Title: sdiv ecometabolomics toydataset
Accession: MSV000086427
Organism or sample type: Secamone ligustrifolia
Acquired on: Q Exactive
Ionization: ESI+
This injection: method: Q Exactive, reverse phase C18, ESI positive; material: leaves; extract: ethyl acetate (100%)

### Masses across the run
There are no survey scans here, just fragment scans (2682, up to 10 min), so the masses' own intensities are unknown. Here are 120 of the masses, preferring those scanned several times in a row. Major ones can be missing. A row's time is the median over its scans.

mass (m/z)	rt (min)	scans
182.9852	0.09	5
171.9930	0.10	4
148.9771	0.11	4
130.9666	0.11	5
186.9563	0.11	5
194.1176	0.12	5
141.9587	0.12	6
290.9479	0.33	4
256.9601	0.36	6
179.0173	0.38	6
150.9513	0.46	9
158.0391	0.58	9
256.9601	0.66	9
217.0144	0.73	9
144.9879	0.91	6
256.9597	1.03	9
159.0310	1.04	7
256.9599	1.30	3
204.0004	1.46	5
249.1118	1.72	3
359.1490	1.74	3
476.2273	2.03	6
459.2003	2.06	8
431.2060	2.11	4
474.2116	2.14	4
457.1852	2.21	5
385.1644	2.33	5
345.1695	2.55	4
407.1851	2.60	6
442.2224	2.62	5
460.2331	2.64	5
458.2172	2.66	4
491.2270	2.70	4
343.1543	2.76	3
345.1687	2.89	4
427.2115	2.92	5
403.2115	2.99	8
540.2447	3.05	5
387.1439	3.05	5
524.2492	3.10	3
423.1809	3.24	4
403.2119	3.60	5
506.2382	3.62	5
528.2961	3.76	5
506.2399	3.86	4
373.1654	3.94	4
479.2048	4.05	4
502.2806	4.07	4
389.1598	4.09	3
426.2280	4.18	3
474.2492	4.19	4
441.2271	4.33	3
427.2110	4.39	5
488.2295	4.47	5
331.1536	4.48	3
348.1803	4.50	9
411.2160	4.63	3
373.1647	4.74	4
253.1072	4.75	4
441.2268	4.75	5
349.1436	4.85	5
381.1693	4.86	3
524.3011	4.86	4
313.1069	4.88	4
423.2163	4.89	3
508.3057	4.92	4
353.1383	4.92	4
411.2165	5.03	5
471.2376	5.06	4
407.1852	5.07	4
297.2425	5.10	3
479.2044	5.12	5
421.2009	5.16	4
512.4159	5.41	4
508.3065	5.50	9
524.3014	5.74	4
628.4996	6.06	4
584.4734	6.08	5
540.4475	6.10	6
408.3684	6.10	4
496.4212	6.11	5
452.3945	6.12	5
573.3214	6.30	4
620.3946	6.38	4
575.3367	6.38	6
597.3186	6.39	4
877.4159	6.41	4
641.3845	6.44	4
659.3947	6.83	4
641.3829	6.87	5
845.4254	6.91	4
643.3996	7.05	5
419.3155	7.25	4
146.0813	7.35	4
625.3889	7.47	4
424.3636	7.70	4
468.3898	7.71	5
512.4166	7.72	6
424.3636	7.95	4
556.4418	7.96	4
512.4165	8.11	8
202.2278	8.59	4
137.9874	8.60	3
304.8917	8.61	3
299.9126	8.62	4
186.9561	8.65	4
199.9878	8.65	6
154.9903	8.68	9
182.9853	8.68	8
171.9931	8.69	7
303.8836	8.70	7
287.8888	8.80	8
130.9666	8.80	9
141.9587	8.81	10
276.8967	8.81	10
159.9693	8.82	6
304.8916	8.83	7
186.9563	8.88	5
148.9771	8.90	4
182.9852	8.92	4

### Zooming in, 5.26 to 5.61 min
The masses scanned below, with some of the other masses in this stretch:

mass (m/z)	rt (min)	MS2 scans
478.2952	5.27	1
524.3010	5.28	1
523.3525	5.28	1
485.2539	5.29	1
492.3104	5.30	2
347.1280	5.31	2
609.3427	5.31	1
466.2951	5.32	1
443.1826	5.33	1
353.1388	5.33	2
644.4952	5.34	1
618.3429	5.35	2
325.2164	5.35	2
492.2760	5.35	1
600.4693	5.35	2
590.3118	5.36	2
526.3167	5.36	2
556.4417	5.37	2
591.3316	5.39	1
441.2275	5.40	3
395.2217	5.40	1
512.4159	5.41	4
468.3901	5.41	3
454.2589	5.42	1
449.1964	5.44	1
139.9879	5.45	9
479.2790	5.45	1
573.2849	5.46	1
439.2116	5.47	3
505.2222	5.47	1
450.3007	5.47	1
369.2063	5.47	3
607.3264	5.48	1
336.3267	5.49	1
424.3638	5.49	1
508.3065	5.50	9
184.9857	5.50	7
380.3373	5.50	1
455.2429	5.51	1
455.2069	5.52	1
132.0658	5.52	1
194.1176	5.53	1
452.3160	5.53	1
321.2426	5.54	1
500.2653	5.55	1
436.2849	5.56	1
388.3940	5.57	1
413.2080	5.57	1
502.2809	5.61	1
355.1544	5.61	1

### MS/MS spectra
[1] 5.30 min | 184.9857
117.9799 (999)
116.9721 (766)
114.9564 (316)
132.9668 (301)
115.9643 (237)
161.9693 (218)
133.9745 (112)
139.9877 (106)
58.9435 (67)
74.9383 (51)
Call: Reads as inorganic or metal-containing ion. (p = 0.80)

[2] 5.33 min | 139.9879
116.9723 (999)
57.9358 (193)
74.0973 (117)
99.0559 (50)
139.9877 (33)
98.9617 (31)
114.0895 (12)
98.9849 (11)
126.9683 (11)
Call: Reads as inorganic or metal-containing ion. This scan alone may not settle the call. (p = 0.78)

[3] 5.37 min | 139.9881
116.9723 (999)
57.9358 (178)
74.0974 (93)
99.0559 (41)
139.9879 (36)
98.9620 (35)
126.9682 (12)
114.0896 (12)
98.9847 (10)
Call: Reads as inorganic or metal-containing ion. This scan alone may not settle the call. (p = 0.77)

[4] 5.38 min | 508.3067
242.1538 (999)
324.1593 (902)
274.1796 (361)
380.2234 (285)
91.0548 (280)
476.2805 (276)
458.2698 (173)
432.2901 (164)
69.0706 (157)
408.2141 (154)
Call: Tentative composition C31H42NO5+. This scan alone may not settle the call.

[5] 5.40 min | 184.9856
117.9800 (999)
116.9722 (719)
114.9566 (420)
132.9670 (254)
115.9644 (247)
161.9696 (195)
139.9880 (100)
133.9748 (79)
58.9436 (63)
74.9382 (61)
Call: Reads as inorganic or metal-containing ion. (p = 0.80)

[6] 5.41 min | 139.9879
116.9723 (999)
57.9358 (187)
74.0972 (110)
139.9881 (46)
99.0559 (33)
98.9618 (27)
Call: Reads as inorganic or metal-containing ion. This scan alone may not settle the call. (p = 0.78)

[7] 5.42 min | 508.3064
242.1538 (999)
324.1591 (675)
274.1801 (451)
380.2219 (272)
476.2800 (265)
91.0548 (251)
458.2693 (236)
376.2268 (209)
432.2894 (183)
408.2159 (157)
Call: Tentative composition C31H42NO5+. This scan alone may not settle the call.

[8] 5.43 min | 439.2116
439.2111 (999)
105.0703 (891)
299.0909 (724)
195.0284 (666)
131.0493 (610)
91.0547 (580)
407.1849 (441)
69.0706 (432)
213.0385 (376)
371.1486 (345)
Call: Tentative composition C26H31O6+. (p = 0.81).
Assigned peaks: 69.0706 C5H9+; 91.0547 C7H7+; 105.0703 C8H9+; 131.0493 C9H7O+; 439.2111 C26H31O6+ (precursor)

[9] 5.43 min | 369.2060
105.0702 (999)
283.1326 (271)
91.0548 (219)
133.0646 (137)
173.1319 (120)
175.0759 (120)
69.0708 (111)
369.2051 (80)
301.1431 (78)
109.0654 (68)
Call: The ion is C23H29O4+. (p = 0.98).
Assigned peaks: 69.0708 C5H9+; 91.0548 C7H7+; 105.0702 C8H9+; 109.0654 C7H9O+; 133.0646 C9H9O+; 175.0759 C11H11O2+; 369.2051 C23H29O4+ (precursor)

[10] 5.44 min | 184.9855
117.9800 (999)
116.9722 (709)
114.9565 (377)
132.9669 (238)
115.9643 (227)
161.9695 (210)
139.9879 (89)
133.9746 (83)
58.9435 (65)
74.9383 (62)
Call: Reads as inorganic or metal-containing ion. (p = 0.80)

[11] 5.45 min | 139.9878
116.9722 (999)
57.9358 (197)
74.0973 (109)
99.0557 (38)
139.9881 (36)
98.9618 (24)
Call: Reads as inorganic or metal-containing ion. This scan alone may not settle the call. (p = 0.78)

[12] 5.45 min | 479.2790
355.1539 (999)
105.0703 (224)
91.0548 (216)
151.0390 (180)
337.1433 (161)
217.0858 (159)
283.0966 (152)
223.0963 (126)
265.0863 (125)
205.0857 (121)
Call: Ion C30H39O5+, likely [M+H]+ of C30H38O5; structure open.

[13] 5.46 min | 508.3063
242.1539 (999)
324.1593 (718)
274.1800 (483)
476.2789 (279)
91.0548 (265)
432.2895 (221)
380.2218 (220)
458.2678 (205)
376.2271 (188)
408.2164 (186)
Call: Tentative composition C31H42NO5+. This scan alone may not settle the call.

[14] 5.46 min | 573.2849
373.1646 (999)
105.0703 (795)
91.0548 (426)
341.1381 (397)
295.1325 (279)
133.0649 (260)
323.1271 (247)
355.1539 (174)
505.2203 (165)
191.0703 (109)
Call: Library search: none. Formula: undetermined. Low-mass fragments fit 105.0703 C8H9+, 91.0548 C7H7+.

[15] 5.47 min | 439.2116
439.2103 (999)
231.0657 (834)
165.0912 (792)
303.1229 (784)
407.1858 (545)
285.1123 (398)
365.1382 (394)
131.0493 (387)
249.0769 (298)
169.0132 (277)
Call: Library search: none. Formula: undetermined. Precursor loses CH4O to 407.1858.

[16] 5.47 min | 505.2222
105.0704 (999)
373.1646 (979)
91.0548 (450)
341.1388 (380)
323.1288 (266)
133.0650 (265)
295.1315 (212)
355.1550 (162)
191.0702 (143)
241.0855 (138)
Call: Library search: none. Formula: undetermined. Low-mass fragments fit 105.0704 C8H9+, 91.0548 C7H7+.

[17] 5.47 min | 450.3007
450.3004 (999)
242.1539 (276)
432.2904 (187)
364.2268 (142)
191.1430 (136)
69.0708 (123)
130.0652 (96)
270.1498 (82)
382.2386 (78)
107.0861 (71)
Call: The ion is C29H40NO3+. (p = 0.95).
Assigned peaks: 69.0708 C5H9+; 107.0861 C8H11+; 130.0652 C9H8N+; 191.1430 C13H19O+; 242.1539 C16H20NO+; 270.1498 C17H20NO2+; 382.2386 C24H32NO3+; 432.2904 C29H38NO2+; 450.3004 C29H40NO3+ (precursor)

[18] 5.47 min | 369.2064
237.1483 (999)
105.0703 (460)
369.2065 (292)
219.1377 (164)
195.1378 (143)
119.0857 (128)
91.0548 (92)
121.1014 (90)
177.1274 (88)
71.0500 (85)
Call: Tentative composition C23H29O4+.

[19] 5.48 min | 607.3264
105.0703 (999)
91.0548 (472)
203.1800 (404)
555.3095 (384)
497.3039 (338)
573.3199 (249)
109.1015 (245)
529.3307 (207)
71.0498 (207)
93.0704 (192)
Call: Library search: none. Formula: undetermined. Low-mass fragments fit 109.1015 C8H13+, 105.0703 C8H9+, 93.0704 C7H9+, 91.0548 C7H7+, 71.0498 C4H7O+.

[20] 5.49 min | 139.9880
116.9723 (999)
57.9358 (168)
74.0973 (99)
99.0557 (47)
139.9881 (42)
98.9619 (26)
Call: Reads as inorganic or metal-containing ion. This scan alone may not settle the call. (p = 0.78)

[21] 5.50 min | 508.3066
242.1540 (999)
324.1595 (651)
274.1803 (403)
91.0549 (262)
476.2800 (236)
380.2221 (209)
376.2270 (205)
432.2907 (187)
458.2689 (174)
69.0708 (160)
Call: Tentative composition C31H42NO5+. This scan alone may not settle the call. (p = 0.79).
Assigned peaks: 69.0708 C5H9+; 91.0549 C7H7+; 242.1540 C16H20NO+; 274.1803 C17H24NO2+; 324.1595 C20H22NO3+; 376.2270 C22H32O5+•; 380.2221 C24H30NO3+; 432.2907 C29H38NO2+; 458.2689 C30H36NO3+; 476.2800 C30H38NO4+

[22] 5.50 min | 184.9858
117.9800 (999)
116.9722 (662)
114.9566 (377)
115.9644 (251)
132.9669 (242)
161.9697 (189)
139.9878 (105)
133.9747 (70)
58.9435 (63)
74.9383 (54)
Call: Reads as inorganic or metal-containing ion. (p = 0.80)

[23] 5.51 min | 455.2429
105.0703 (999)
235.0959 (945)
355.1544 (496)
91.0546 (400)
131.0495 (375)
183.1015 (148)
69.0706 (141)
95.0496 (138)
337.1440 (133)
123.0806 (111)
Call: Tentative composition C27H35O6+. (p = 0.64).
Assigned peaks: 69.0706 C5H9+; 91.0546 C7H7+; 95.0496 C6H7O+; 105.0703 C8H9+; 123.0806 C8H11O+; 131.0495 C9H7O+; 183.1015 C10H15O3+; 337.1440 C21H21O4+; 355.1544 C21H23O5+

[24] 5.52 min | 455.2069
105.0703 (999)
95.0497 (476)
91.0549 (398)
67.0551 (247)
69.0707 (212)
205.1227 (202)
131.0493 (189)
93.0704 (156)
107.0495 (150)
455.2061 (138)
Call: Tentative composition C26H31O7+. (p = 0.57).
Assigned peaks: 67.0551 C5H7+; 69.0707 C5H9+; 91.0549 C7H7+; 93.0704 C7H9+; 95.0497 C6H7O+; 105.0703 C8H9+; 107.0495 C7H7O+; 131.0493 C9H7O+; 205.1227 C13H17O2+; 455.2061 C26H31O7+ (precursor)

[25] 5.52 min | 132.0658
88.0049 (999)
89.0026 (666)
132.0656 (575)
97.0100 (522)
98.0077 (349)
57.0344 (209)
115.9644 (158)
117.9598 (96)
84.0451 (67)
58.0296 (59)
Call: Tentative composition C5H10NO3+. Much of the strong signal is not assigned to this ion.

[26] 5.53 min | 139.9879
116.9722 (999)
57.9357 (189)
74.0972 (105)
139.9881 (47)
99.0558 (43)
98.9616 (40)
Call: Reads as inorganic or metal-containing ion. This scan alone may not settle the call. (p = 0.78)

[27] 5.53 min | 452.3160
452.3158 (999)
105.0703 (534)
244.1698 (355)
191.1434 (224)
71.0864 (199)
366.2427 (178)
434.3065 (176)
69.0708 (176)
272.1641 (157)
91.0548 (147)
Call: Tentative composition C29H42NO3+. (p = 0.85).
Assigned peaks: 69.0708 C5H9+; 71.0864 C5H11+; 91.0548 C7H7+; 105.0703 C8H9+; 191.1434 C13H19O+; 244.1698 C16H22NO+; 366.2427 C24H32NO2+; 434.3065 C29H40NO2+; 452.3158 C29H42NO3+ (precursor)

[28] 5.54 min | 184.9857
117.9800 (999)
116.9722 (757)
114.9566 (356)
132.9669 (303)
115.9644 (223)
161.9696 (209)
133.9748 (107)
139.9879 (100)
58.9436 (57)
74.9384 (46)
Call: Reads as inorganic or metal-containing ion. (p = 0.80)

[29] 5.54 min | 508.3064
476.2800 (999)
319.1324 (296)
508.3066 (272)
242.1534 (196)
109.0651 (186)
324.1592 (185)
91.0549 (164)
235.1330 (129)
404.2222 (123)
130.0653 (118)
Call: Tentative composition C31H42NO5+. (p = 0.82).
Assigned peaks: 91.0549 C7H7+; 109.0651 C7H9O+; 130.0653 C9H8N+; 235.1330 C14H19O3+; 404.2222 C26H30NO3+; 476.2800 C30H38NO4+; 508.3066 C31H42NO5+ (precursor)

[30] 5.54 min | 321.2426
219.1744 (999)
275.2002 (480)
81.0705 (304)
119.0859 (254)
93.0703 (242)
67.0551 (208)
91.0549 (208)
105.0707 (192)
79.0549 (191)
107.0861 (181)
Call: The ion is C20H33O3+. (p = 1.00).
Assigned peaks: 67.0551 C5H7+; 79.0549 C6H7+; 81.0705 C6H9+; 91.0549 C7H7+; 93.0703 C7H9+; 105.0707 C8H9+; 107.0861 C8H11+; 119.0859 C9H11+; 219.1744 C15H23O+

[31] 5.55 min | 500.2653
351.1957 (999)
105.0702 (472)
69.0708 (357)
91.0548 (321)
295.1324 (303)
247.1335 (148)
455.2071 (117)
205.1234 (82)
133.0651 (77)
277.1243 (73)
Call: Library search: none. Formula: undetermined. Low-mass fragments fit 105.0702 C8H9+, 91.0548 C7H7+, 69.0708 C5H9+.

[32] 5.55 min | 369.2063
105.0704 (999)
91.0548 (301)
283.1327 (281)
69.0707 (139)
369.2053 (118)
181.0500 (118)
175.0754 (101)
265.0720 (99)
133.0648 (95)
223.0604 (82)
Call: The ion is C23H29O4+. (p = 0.98).
Assigned peaks: 69.0707 C5H9+; 91.0548 C7H7+; 105.0704 C8H9+; 133.0648 C9H9O+; 175.0754 C11H11O2+; 181.0500 C9H9O4+; 369.2053 C23H29O4+ (precursor)

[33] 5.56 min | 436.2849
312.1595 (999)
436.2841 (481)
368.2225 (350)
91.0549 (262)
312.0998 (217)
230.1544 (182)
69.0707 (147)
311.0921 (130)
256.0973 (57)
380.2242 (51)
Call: Ion C28H38NO3+, likely [M+H]+ of C28H37NO3; structure open. (p = 0.92).
Assigned peaks: 69.0707 C5H9+; 91.0549 C7H7+; 230.1544 C15H20NO+; 256.0973 C15H14NO3+; 312.1595 C19H22NO3+; 368.2225 C23H30NO3+; 380.2242 C24H30NO3+; 436.2841 C28H38NO3+ (precursor)
Structure candidates for C28H37NO3 [M+H]+, most likely first: CCCCCC1=C(NCc2ccccc2)C(O)=C(CC=C(C)CCC=C(C)C)C(=O)C1=O (0.45); other (0.55)

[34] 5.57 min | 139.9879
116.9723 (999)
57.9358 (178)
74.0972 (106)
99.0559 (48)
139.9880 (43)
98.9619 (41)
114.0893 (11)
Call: Reads as inorganic or metal-containing ion. This scan alone may not settle the call. (p = 0.78)

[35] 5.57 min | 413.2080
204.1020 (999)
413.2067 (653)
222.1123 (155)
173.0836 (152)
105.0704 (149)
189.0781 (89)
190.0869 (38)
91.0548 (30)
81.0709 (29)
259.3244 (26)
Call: [M+H]+ of C23H28N2O5; best candidate, uncertain: Reserpiline, COC(=O)C1=COC(C)C2CN3CCc4c([nH]c5cc(OC)c(OC)cc45)C3CC12. (p = 0.58).
Assigned peaks: 105.0704 C8H9+; 173.0836 C11H11NO+•; 204.1020 C12H14NO2+; 413.2067 C23H29N2O5+ (precursor)
Structure candidates for C23H28N2O5 [M+H]+, most likely first: Reserpiline, COC(=O)C1=COC(C)C2CN3CCc4c([nH]c5cc(OC)c(OC)cc45)C3CC12 (0.58); other (0.42)

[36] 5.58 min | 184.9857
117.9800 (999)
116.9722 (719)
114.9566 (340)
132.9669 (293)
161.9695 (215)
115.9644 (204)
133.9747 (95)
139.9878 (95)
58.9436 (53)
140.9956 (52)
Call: Reads as inorganic or metal-containing ion. (p = 0.80)

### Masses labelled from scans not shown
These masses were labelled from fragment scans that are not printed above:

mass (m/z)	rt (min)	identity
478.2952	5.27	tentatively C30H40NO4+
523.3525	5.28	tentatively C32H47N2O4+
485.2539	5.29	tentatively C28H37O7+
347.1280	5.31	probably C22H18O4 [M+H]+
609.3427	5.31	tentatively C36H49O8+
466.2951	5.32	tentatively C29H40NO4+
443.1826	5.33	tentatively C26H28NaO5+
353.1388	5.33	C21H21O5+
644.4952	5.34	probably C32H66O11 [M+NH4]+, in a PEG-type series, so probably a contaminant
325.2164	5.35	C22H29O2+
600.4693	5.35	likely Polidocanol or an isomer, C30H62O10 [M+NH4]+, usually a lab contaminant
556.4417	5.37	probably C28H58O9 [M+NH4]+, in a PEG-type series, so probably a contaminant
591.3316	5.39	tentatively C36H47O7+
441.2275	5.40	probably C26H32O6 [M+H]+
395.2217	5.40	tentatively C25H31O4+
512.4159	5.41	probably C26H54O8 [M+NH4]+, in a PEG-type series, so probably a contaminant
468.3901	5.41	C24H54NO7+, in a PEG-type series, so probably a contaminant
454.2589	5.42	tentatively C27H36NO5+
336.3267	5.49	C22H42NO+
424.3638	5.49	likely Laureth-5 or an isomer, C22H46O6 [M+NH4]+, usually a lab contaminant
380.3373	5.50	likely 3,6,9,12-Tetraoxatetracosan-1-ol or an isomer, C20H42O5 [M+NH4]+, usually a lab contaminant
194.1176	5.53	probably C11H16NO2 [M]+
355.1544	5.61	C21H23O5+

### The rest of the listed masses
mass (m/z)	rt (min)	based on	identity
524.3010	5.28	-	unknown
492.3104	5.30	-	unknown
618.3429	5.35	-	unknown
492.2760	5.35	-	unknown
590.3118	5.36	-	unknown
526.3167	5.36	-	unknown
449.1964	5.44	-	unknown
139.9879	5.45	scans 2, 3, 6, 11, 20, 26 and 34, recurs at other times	probably an inorganic or metal-containing ion (perhaps background, or a peak's tail)
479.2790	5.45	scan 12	probably C30H38O5 [M+H]+
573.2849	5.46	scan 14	unknown
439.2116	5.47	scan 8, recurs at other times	tentatively C26H31O6+ (perhaps background, or a peak's tail)
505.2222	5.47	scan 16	unknown
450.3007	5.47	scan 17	C29H40NO3+
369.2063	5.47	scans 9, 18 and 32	C23H29O4+
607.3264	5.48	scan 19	unknown
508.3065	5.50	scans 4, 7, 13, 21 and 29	tentatively C31H42NO5+
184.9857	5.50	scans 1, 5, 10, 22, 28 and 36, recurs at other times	probably an inorganic or metal-containing ion (perhaps background, or a peak's tail)
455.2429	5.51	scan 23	tentatively C27H35O6+
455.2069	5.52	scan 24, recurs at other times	tentatively C26H31O7+ (perhaps background, or a peak's tail)
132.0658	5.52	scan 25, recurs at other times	tentatively C5H10NO3+ (the spectrum may be mixed) (perhaps background, or a peak's tail)
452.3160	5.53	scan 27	tentatively C29H42NO3+
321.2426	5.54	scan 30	C20H33O3+
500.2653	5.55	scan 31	unknown
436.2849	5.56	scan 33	probably C28H37NO3 [M+H]+
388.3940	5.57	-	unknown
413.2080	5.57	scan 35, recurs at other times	tentatively Reserpiline, C23H28N2O5 [M+H]+ (perhaps background, or a peak's tail)
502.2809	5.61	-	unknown